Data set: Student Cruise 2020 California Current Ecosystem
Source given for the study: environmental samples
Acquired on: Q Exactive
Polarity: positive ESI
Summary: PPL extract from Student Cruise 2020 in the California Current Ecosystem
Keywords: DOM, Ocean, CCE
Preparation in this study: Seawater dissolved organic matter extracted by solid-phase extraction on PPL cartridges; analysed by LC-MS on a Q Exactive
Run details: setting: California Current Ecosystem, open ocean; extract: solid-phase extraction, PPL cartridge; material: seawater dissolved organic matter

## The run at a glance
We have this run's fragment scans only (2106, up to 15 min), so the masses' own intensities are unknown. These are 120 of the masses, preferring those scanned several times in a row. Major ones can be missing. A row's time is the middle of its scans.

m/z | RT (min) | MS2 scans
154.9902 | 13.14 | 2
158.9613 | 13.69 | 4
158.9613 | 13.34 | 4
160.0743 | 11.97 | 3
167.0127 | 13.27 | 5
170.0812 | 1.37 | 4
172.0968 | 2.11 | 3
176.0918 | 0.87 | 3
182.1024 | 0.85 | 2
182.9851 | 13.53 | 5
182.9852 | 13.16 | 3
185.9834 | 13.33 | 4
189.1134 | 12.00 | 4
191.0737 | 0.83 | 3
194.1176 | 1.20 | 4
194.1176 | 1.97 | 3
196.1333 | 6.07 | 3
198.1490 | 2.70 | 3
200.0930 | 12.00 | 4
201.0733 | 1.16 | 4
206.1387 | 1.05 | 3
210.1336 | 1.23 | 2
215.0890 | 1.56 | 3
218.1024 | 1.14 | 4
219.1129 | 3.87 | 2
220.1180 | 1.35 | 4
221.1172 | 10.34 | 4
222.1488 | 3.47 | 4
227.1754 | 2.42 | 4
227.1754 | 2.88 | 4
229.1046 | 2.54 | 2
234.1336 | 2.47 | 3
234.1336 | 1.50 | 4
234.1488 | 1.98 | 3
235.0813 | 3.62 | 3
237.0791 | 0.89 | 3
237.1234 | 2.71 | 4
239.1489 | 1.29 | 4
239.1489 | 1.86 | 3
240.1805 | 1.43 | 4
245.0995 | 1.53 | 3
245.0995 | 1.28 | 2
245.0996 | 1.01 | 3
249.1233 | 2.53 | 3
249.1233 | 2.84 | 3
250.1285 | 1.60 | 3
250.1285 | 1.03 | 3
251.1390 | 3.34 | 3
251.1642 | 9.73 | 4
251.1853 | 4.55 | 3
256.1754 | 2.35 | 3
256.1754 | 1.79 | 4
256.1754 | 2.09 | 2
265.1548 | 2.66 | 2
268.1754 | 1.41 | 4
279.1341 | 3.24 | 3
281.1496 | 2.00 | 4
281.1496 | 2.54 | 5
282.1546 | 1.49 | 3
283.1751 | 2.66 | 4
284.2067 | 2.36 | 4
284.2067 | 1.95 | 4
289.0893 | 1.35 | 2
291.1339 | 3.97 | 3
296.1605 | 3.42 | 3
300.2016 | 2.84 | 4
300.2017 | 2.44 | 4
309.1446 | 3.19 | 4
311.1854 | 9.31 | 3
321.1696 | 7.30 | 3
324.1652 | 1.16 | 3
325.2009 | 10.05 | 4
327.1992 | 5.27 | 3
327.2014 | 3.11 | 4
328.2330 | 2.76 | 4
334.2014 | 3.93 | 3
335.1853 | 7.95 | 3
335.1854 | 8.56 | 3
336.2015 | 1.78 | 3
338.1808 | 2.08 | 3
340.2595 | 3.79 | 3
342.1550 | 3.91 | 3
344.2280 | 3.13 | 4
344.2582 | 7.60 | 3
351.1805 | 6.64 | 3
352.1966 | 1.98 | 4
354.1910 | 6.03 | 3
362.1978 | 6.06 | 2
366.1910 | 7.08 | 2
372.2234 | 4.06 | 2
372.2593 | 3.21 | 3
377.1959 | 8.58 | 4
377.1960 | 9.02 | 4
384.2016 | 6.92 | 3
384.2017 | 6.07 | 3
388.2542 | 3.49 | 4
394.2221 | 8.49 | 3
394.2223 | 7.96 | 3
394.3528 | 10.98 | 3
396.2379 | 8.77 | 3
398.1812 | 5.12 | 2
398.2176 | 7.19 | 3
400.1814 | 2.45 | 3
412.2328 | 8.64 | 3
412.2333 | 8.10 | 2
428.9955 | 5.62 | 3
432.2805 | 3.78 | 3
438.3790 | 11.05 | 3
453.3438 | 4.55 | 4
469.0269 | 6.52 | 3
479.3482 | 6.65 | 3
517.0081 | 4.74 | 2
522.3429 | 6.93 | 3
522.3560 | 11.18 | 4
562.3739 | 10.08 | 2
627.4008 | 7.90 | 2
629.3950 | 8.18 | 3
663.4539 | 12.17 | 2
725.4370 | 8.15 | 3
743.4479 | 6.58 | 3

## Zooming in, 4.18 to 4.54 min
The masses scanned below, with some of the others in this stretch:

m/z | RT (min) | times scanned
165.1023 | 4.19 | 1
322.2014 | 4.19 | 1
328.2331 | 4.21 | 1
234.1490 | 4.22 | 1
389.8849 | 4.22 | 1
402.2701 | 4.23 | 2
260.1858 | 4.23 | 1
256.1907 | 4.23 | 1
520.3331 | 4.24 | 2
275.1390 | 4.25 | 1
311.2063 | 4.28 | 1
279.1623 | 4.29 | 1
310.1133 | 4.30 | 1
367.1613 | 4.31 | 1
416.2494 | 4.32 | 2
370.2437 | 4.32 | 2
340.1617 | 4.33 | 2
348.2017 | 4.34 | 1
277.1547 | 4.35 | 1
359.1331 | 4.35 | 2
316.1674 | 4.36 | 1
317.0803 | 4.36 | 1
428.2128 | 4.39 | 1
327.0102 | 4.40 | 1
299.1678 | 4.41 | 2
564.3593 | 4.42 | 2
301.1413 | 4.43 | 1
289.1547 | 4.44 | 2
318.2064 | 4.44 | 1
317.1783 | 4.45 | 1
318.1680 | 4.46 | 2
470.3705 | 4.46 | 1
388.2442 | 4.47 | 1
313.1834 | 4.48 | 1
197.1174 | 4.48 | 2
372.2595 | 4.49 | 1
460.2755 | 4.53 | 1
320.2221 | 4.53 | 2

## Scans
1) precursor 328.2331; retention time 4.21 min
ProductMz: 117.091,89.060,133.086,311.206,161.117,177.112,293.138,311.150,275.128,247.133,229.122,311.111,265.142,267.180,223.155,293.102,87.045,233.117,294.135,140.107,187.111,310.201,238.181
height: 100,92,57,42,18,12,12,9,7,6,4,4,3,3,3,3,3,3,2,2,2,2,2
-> [M+NH4]+ of C14H30O7, probably CCOCCOCCOCCOCCOCCOCCO. Likely class: Organooxygen compounds.
Structure candidates for C14H30O7 [M+NH4]+, most likely first:
  CCOCCOCCOCCOCCOCCOCCO (0.71)
  other (0.29)
Assigned peaks:
  89.060 C4H9O2+
  117.091 C6H13O2+ from *CCOCCOCC
  161.117 C8H17O3+ from *CCOCCOCCOCC
  177.112 C8H17O4+
  311.206 C14H31O7+ (loss of NH3)

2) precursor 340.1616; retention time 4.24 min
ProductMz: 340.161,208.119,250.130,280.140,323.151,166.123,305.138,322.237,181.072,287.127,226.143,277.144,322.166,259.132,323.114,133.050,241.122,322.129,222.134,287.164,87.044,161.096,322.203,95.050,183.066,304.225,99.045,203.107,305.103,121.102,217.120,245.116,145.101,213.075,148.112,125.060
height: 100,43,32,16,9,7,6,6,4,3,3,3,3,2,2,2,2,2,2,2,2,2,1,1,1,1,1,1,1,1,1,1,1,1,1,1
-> Losses from the precursor: C2H4O2 to 280.140, C5H8O4 to 208.119. Fragments with one fitting formula: 166.123 C10H16NO+. No confident formula. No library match.

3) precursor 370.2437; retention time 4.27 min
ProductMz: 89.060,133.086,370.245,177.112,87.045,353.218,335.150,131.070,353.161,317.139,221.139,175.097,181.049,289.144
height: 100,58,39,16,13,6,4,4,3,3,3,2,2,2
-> C16H36NO8+; most likely C16H32O8 as [M+NH4]+. No structure assigned.
Structure candidates, most likely first:
  1,4,7,10,13,16,19,22-octaoxacyclotetracosane, C1COCCOCCOCCOCCOCCOCCOCCO1 as [M+NH4]+ (0.35)
  NCCOCCOCCOCCOCCOCCOCCOCCO as [M+H]+ (0.04)
  other (0.61)
Assigned peaks:
  87.045 C4H7O2+
  89.060 C4H9O2+
  131.070 C6H11O3+
  177.112 C8H17O4+
  353.218 C16H33O8+ (loss of NH3)
  370.245 precursor

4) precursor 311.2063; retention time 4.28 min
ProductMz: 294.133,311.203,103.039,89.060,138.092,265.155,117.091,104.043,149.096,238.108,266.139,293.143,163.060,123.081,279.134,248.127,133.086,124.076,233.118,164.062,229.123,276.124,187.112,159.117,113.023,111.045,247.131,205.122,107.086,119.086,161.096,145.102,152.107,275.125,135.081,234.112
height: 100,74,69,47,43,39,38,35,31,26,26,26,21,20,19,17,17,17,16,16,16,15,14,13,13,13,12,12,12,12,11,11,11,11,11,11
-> Comes out with scan 1, and together they fit one molecule, C14H30O7, as [M+NH4]+ there and [M+H]+ here. Going by this scan only: Fragments with one fitting formula: 152.107 C9H14NO+, 138.092 C8H12NO+, 135.081 C9H11O+, 124.076 C7H10NO+, 117.091 C6H13O2+, 111.045 C6H7O2+, 107.086 C8H11+, 103.039 C4H7O3+, 89.060 C4H9O2+. Often a marker: 89.060 (polyethylene glycol unit); isomers are possible. No confident formula. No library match.

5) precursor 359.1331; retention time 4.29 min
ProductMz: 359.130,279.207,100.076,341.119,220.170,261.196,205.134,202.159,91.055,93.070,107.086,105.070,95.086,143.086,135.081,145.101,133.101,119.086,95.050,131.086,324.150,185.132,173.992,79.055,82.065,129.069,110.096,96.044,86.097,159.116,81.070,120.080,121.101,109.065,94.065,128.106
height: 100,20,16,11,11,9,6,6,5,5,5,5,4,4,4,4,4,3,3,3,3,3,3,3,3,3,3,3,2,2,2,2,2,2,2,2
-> Fragments with one fitting formula: 145.101 C11H13+, 143.086 C11H11+, 135.081 C9H11O+, 131.086 C10H11+, 121.101 C9H13+, 119.086 C9H11+, 110.096 C7H12N+, 109.065 C7H9O+, 107.086 C8H11+, 105.070 C8H9+, 100.076 C5H10NO+, 96.044 C5H6NO+, 95.086 C7H11+, 94.065 C6H8N+, 93.070 C7H9+, 91.055 C7H7+, 86.097 C5H12N+, 82.065 C5H8N+, 81.070 C6H9+, 79.055 C6H7+. Often a marker: 91.055 (benzyl or tropylium); isomers are possible. No confident formula. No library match.

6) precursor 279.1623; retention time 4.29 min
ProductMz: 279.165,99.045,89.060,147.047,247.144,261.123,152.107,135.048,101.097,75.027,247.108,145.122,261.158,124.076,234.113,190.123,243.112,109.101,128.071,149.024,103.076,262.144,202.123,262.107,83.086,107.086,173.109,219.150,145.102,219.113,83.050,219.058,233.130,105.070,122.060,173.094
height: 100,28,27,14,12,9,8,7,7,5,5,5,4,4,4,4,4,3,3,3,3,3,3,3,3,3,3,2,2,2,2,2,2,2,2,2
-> Fragments with one fitting formula: 145.122 C8H17O2+, 145.102 C11H13+, 109.101 C8H13+, 107.086 C8H11+, 105.070 C8H9+, 103.076 C5H11O2+, 101.097 C6H13O+, 89.060 C4H9O2+. Often a marker: 89.060 (polyethylene glycol unit); isomers are possible. No confident formula. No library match.

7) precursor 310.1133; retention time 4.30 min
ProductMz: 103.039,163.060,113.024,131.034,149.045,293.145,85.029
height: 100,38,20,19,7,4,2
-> C11H20NO9+; most likely C11H16O9 as [M+NH4]+. No structure assigned.
Assigned peaks:
  103.039 C4H7O3+
  113.024 C5H5O3+
  131.034 C5H7O4+
  149.045 C5H9O5+
  163.060 C6H11O5+

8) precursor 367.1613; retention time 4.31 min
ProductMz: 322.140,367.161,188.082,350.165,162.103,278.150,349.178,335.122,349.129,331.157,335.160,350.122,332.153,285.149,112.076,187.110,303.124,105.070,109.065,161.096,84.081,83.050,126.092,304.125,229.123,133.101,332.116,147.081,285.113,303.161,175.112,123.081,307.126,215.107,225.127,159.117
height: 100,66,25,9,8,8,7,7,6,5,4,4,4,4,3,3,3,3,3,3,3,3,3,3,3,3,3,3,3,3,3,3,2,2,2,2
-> Best ion formula, uncertain: C16H23N4O6+. This scan alone may not settle the call.
Assigned peaks:
  162.103 C9H12N3+
  188.082 C10H10N3O+
  278.150 C14H20N3O3+ (loss of C2H3NO3)
  322.140 C15H20N3O5+ (loss of CH3NO)
  367.161 precursor

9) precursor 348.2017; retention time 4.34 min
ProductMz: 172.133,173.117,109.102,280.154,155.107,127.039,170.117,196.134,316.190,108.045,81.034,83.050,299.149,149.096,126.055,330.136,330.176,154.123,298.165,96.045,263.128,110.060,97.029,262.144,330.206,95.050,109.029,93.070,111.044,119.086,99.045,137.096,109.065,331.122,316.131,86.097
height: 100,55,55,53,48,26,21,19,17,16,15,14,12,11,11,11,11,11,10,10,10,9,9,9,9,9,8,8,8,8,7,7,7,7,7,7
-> Best ion formula, uncertain: C16H30NO7+.
Assigned peaks:
  81.034 C5H5O+
  83.050 C5H7O+
  86.097 C5H12N+
  93.070 C7H9+
  95.050 C6H7O+
  96.045 C5H6NO+
  97.029 C5H5O2+
  99.045 C5H7O2+
  108.045 C6H6NO+
  109.029 C6H5O2+
  109.065 C7H9O+
  109.102 C8H13+
  110.060 C6H8NO+
  111.044 C6H7O2+
  119.086 C9H11+
  126.055 C6H8NO2+
  127.039 C6H7O3+
  137.096 C9H13O+
  149.096 C10H13O+
  154.123 C9H16NO+
  155.107 C9H15O2+
  170.117 C9H16NO2+
  172.133 C9H18NO2+
  173.117 C9H17O3+
  196.134 C11H18NO2+
  262.144 C15H20NO3+
  263.128 C15H19O4+
  280.154 C15H22NO4+
  298.165 C15H24NO5+
  299.149 C15H23O6+

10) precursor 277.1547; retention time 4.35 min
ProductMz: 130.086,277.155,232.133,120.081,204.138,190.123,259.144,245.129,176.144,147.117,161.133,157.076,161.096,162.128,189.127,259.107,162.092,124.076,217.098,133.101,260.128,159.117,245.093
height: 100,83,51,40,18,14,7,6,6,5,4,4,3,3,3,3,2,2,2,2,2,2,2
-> C15H21N2O3+; most likely C15H20N2O3 as [M+H]+. No structure assigned.
Assigned peaks:
  120.081 C8H10N+
  130.086 C6H12NO2+
  147.117 C11H15+
  161.133 C12H17+
  176.144 C12H18N+
  190.123 C12H16NO+ (loss of C3H5NO2)
  204.138 C13H18NO+ (loss of C2H3NO2)
  232.133 C14H18NO2+ (loss of CH3NO)
  245.129 C14H17N2O2+ (loss of CH4O)
  259.144 C15H19N2O2+ (loss of H2O)
  277.155 precursor

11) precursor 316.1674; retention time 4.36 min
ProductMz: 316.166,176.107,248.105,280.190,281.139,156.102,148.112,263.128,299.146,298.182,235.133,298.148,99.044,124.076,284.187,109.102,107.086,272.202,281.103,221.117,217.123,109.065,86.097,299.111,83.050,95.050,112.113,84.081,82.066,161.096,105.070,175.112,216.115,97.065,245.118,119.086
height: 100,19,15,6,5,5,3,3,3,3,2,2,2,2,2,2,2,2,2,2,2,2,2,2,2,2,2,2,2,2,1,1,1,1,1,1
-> Losses from the precursor: HCl to 280.190, C5H8 to 248.105. Fragments with one fitting formula: 161.096 C11H13O+, 156.102 C8H14NO2+, 148.112 C10H14N+, 124.076 C7H10NO+, 119.086 C9H11+, 112.113 C7H14N+, 109.102 C8H13+, 109.065 C7H9O+, 107.086 C8H11+, 105.070 C8H9+, 99.044 C5H7O2+, 97.065 C6H9O+, 95.050 C6H7O+, 86.097 C5H12N+, 84.081 C5H10N+, 83.050 C5H7O+, 82.066 C5H8N+. No confident formula. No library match.

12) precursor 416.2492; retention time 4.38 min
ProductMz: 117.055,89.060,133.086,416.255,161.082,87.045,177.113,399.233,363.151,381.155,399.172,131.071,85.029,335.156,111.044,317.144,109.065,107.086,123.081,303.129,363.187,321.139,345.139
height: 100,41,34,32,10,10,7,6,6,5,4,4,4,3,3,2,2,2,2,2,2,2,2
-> Tentatively COC(=O)COCCOCCOCCOCCOCCOCCOCCO or a related isomer (C17H34O10, [M+NH4]+). Likely class: Carboxylic acids and derivatives.
Structure candidates for C17H34O10 [M+NH4]+, most likely first:
  COC(=O)COCCOCCOCCOCCOCCOCCOCCO (0.38)
  other (0.62)
Assigned peaks:
  85.029 C4H5O2+
  87.045 C4H7O2+
  89.060 C4H9O2+
  117.055 C5H9O3+
  131.071 C6H11O3+
  161.082 C7H13O4+
  177.113 C8H17O4+
  416.255 precursor

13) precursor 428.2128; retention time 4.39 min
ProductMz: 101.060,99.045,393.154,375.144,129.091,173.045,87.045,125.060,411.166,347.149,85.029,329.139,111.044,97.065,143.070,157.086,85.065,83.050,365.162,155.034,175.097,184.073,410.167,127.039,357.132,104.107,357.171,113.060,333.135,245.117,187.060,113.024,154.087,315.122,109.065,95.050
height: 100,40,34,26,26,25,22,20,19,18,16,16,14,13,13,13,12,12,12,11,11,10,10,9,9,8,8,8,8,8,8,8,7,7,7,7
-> C17H34NO11+; most likely C17H30O11 as [M+NH4]+. No structure assigned.
Assigned peaks:
  83.050 C5H7O+
  85.029 C4H5O2+
  85.065 C5H9O+
  87.045 C4H7O2+
  95.050 C6H7O+
  97.065 C6H9O+
  99.045 C5H7O2+
  101.060 C5H9O2+
  109.065 C7H9O+
  111.044 C6H7O2+
  113.024 C5H5O3+
  113.060 C6H9O2+
  125.060 C7H9O2+
  127.039 C6H7O3+
  129.091 C7H13O2+
  143.070 C7H11O3+
  154.087 C8H12NO2+
  155.034 C7H7O4+
  157.086 C8H13O3+
  173.045 C7H9O5+
  175.097 C8H15O4+
  187.060 C8H11O5+

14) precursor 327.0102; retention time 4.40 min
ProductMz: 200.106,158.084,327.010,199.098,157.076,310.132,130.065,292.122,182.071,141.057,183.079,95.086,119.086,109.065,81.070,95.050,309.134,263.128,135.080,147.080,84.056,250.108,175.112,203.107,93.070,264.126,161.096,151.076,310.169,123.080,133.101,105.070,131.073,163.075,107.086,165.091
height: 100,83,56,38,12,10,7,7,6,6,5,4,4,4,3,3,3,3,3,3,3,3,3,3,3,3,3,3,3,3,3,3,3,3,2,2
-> No confident formula. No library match.

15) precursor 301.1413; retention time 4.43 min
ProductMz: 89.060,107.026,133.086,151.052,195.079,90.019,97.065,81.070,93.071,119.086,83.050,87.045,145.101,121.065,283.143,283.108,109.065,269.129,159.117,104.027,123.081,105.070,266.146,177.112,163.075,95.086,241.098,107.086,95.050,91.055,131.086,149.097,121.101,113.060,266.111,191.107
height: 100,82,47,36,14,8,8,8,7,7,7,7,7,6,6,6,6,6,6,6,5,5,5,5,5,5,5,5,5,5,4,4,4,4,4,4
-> C12H26ClO6+; most likely C12H25ClO6 as [M+H]+. No structure assigned. Likely class: Organooxygen compounds.
Structure candidates for C12H25ClO6 [M+H]+, most likely first:
  OCCOCCOCCOCCOCCOCCCl (0.48)
  other (0.52)
Assigned peaks:
  81.070 C6H9+
  83.050 C5H7O+
  87.045 C4H7O2+
  89.060 C4H9O2+
  91.055 C7H7+
  93.071 C7H9+
  95.050 C6H7O+
  95.086 C7H11+
  97.065 C6H9O+
  105.070 C8H9+
  107.026 C4H8ClO+
  107.086 C8H11+
  109.065 C7H9O+
  113.060 C6H9O2+
  119.086 C9H11+
  121.065 C8H9O+
  121.101 C9H13+
  123.081 C8H11O+
  131.086 C10H11+
  145.101 C11H13+
  149.097 C10H13O+
  151.052 C6H12ClO2+
  159.117 C12H15+
  177.112 C8H17O4+
  195.079 C8H16ClO3+

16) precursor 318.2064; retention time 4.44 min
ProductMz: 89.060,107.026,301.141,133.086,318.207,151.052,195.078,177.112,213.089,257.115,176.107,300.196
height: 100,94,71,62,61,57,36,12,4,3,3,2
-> Best ion formula, uncertain: C19H28NO3+. Another ion of the same compound would help confirm this. Much of the strong signal is not assigned to this ion.

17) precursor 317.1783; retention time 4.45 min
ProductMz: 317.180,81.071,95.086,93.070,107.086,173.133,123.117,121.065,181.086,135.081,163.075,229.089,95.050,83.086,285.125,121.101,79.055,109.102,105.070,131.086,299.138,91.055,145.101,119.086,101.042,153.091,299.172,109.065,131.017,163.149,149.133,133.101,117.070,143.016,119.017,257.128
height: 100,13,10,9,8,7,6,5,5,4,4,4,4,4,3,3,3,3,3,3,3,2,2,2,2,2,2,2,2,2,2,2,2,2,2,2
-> Best ion formula, uncertain: C16H29O4S+. Another ion of the same compound would help confirm this.
Assigned peaks:
  79.055 C6H7+
  81.071 C6H9+
  83.086 C6H11+
  91.055 C7H7+
  93.070 C7H9+
  95.050 C6H7O+
  95.086 C7H11+
  101.042 C5H9S+
  105.070 C8H9+
  107.086 C8H11+
  109.065 C7H9O+
  109.102 C8H13+
  117.070 C9H9+
  119.017 C4H7O2S+
  119.086 C9H11+
  121.065 C8H9O+
  121.101 C9H13+
  123.117 C9H15+
  131.017 C5H7O2S+
  131.086 C10H11+
  135.081 C9H11O+
  143.016 C6H7O2S+
  145.101 C11H13+
  149.133 C11H17+
  153.091 C9H13O2+
  163.075 C10H11O2+
  163.149 C12H19+
  173.133 C13H17+
  181.086 C10H13O3+
  229.089 C11H17O3S+ (loss of C5H12O)
  317.180 precursor

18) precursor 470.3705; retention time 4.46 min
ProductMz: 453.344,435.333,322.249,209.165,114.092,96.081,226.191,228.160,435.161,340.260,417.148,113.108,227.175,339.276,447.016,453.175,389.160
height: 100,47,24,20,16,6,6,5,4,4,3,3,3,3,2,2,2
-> [M+NH4]+ of C24H44N4O4; best candidate, uncertain: O=C1CCCCCNC(=O)CCCCCNC(=O)CCCCCNC(=O)CCCCCN1.
Structure candidates for C24H44N4O4 [M+NH4]+, most likely first:
  O=C1CCCCCNC(=O)CCCCCNC(=O)CCCCCNC(=O)CCCCCN1 (0.62)
  other (0.38)
Assigned peaks:
  96.081 C6H10N+
  114.092 C6H12NO+
  209.165 C12H21N2O+
  228.160 C12H22NO3+
  435.333 C24H43N4O3+ (loss of H2O + NH3)
  453.344 C24H45N4O4+ (loss of NH3)

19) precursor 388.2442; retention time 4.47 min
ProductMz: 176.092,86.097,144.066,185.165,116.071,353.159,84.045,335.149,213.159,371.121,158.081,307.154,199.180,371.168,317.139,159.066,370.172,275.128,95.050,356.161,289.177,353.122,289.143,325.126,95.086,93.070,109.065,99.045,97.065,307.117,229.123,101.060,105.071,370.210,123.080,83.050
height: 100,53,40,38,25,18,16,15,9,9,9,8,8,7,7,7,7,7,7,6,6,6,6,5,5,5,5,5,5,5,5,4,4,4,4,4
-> Losses from the precursor: C8H13NO5 to 185.165. Fragments with one fitting formula: 159.066 C7H11O4+, 144.066 C6H10NO3+, 116.071 C5H10NO2+, 109.065 C7H9O+, 95.086 C7H11+, 95.050 C6H7O+, 93.070 C7H9+, 86.097 C5H12N+, 84.045 C4H6NO+. Often a marker: 86.097 (leucine or isoleucine immonium), 84.045 (glutamate or glutamine fragment); isomers are possible. Ranked ion formulas (unconfirmed): C18H34N3O6+, score 0.45. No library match.

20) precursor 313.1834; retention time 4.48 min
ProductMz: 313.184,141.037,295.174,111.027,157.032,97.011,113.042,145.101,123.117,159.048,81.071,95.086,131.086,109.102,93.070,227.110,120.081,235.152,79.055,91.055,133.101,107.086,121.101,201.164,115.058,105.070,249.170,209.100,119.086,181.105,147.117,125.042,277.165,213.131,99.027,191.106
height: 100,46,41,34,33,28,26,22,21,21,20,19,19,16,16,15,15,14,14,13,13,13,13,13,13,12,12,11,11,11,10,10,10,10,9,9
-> Losses from the precursor: H2O to 295.174. Ranked ion formulas (unconfirmed): C17H29O3S+, score 0.88. Assuming C17H29O3S+: fragment formulas: 295.174 C17H27O2S+, 235.152 C15H23S+, 227.110 C12H19O2S+, 213.131 C12H21OS+, 209.100 C12H17OS+, 201.164 C15H21+, 191.106 C12H15O2+, 181.105 C11H17S+, 159.048 C7H11O2S+, 157.032 C7H9O2S+, 147.117 C11H15+, 145.101 C11H13+, 141.037 C7H9OS+, 131.086 C10H11+, 125.042 C7H9S+, 123.117 C9H15+, 121.101 C9H13+, 119.086 C9H11+, 115.058 C6H11S+, 113.042 C6H9S+, 111.027 C6H7S+, 109.102 C8H13+, 107.086 C8H11+, 105.070 C8H9+, 99.027 C5H7S+, 97.011 C5H5S+, 95.086 C7H11+, 93.070 C7H9+, 91.055 C7H7+, 81.071 C6H9+, 79.055 C6H7+. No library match.

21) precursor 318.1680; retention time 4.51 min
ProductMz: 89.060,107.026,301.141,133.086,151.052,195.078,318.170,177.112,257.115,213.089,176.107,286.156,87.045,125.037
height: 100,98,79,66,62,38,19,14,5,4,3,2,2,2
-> Appears at about the same time as scan 15, and together they fit one molecule, C12H25ClO6, as [M+H]+ there and [M+NH4]+ here. [M+NH4]+ of C12H25ClO6; best candidate, uncertain: OCCOCCOCCOCCOCCOCCCl.
Structure candidates for C12H25ClO6 [M+NH4]+, most likely first:
  OCCOCCOCCOCCOCCOCCCl (0.54)
  other (0.46)
Assigned peaks:
  89.060 C4H9O2+
  107.026 C4H8ClO+
  151.052 C6H12ClO2+
  301.141 C12H26ClO6+ (loss of NH3)
  318.170 precursor

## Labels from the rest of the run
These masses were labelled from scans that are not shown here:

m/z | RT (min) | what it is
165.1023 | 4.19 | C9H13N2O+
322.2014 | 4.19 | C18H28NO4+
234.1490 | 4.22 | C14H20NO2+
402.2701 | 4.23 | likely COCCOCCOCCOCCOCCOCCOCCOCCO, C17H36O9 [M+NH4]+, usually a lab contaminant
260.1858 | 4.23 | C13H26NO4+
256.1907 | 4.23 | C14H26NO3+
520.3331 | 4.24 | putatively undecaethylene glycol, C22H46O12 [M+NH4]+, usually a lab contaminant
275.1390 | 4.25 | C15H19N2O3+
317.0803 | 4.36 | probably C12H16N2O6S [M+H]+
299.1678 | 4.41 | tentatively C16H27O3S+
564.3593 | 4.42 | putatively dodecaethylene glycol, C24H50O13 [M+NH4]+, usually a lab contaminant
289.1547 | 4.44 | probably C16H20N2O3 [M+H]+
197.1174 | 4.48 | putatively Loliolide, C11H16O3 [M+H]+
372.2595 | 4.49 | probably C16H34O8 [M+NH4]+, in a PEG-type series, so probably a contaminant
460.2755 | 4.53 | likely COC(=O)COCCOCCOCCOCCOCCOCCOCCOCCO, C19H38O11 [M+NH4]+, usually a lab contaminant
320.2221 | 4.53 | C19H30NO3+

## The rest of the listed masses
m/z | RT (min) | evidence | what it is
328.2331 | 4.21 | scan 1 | likely CCOCCOCCOCCOCCOCCOCCO, C14H30O7 [M+NH4]+, usually a lab contaminant
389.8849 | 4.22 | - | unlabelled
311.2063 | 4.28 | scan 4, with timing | probably [M+H]+ of the molecule that gives 328.2331 (likely CCOCCOCCOCCOCCOCCOCCO), usually a lab contaminant
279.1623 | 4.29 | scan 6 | unlabelled
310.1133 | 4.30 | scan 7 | probably C11H16O9 [M+NH4]+
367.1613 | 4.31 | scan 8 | tentatively C16H23N4O6+
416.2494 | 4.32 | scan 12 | tentatively COC(=O)COCCOCCOCCOCCOCCOCCOCCO or an isomer, C17H34O10 [M+NH4]+, usually a lab contaminant
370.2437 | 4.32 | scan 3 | probably C16H32O8 [M+NH4]+, in a PEG-type series, so probably a contaminant
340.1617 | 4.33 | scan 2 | unlabelled
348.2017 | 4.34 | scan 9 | tentatively C16H30NO7+
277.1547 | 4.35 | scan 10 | probably C15H20N2O3 [M+H]+
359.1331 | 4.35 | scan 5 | unlabelled
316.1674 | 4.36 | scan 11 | unlabelled
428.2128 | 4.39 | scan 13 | probably C17H30O11 [M+NH4]+
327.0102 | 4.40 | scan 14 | unlabelled
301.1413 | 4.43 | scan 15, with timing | probably [M+H]+ of the molecule that gives 318.1680 (tentatively OCCOCCOCCOCCOCCOCCCl), usually a lab contaminant
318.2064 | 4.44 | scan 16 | tentatively C19H28NO3+ (the spectrum may be mixed)
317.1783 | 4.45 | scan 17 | tentatively C16H29O4S+
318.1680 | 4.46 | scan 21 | tentatively OCCOCCOCCOCCOCCOCCCl, C12H25ClO6 [M+NH4]+, usually a lab contaminant
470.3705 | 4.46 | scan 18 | tentatively O=C1CCCCCNC(=O)CCCCCNC(=O)CCCCCNC(=O)CCCCCN1, C24H44N4O4 [M+NH4]+, usually a lab contaminant
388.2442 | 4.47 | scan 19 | unlabelled
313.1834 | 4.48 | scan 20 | unlabelled

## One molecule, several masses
- At 4.21 min, 2 masses probably come from one molecule, likely CCOCCOCCOCCOCCOCCOCCO (C14H30O7), usually a lab contaminant: 328.2331 [M+NH4]+ and 311.2063 [M+H]+.
- At 4.46 min, 2 masses probably come from one molecule, tentatively OCCOCCOCCOCCOCCOCCCl (C12H25ClO6), usually a lab contaminant: 318.1680 [M+NH4]+ and 301.1413 [M+H]+.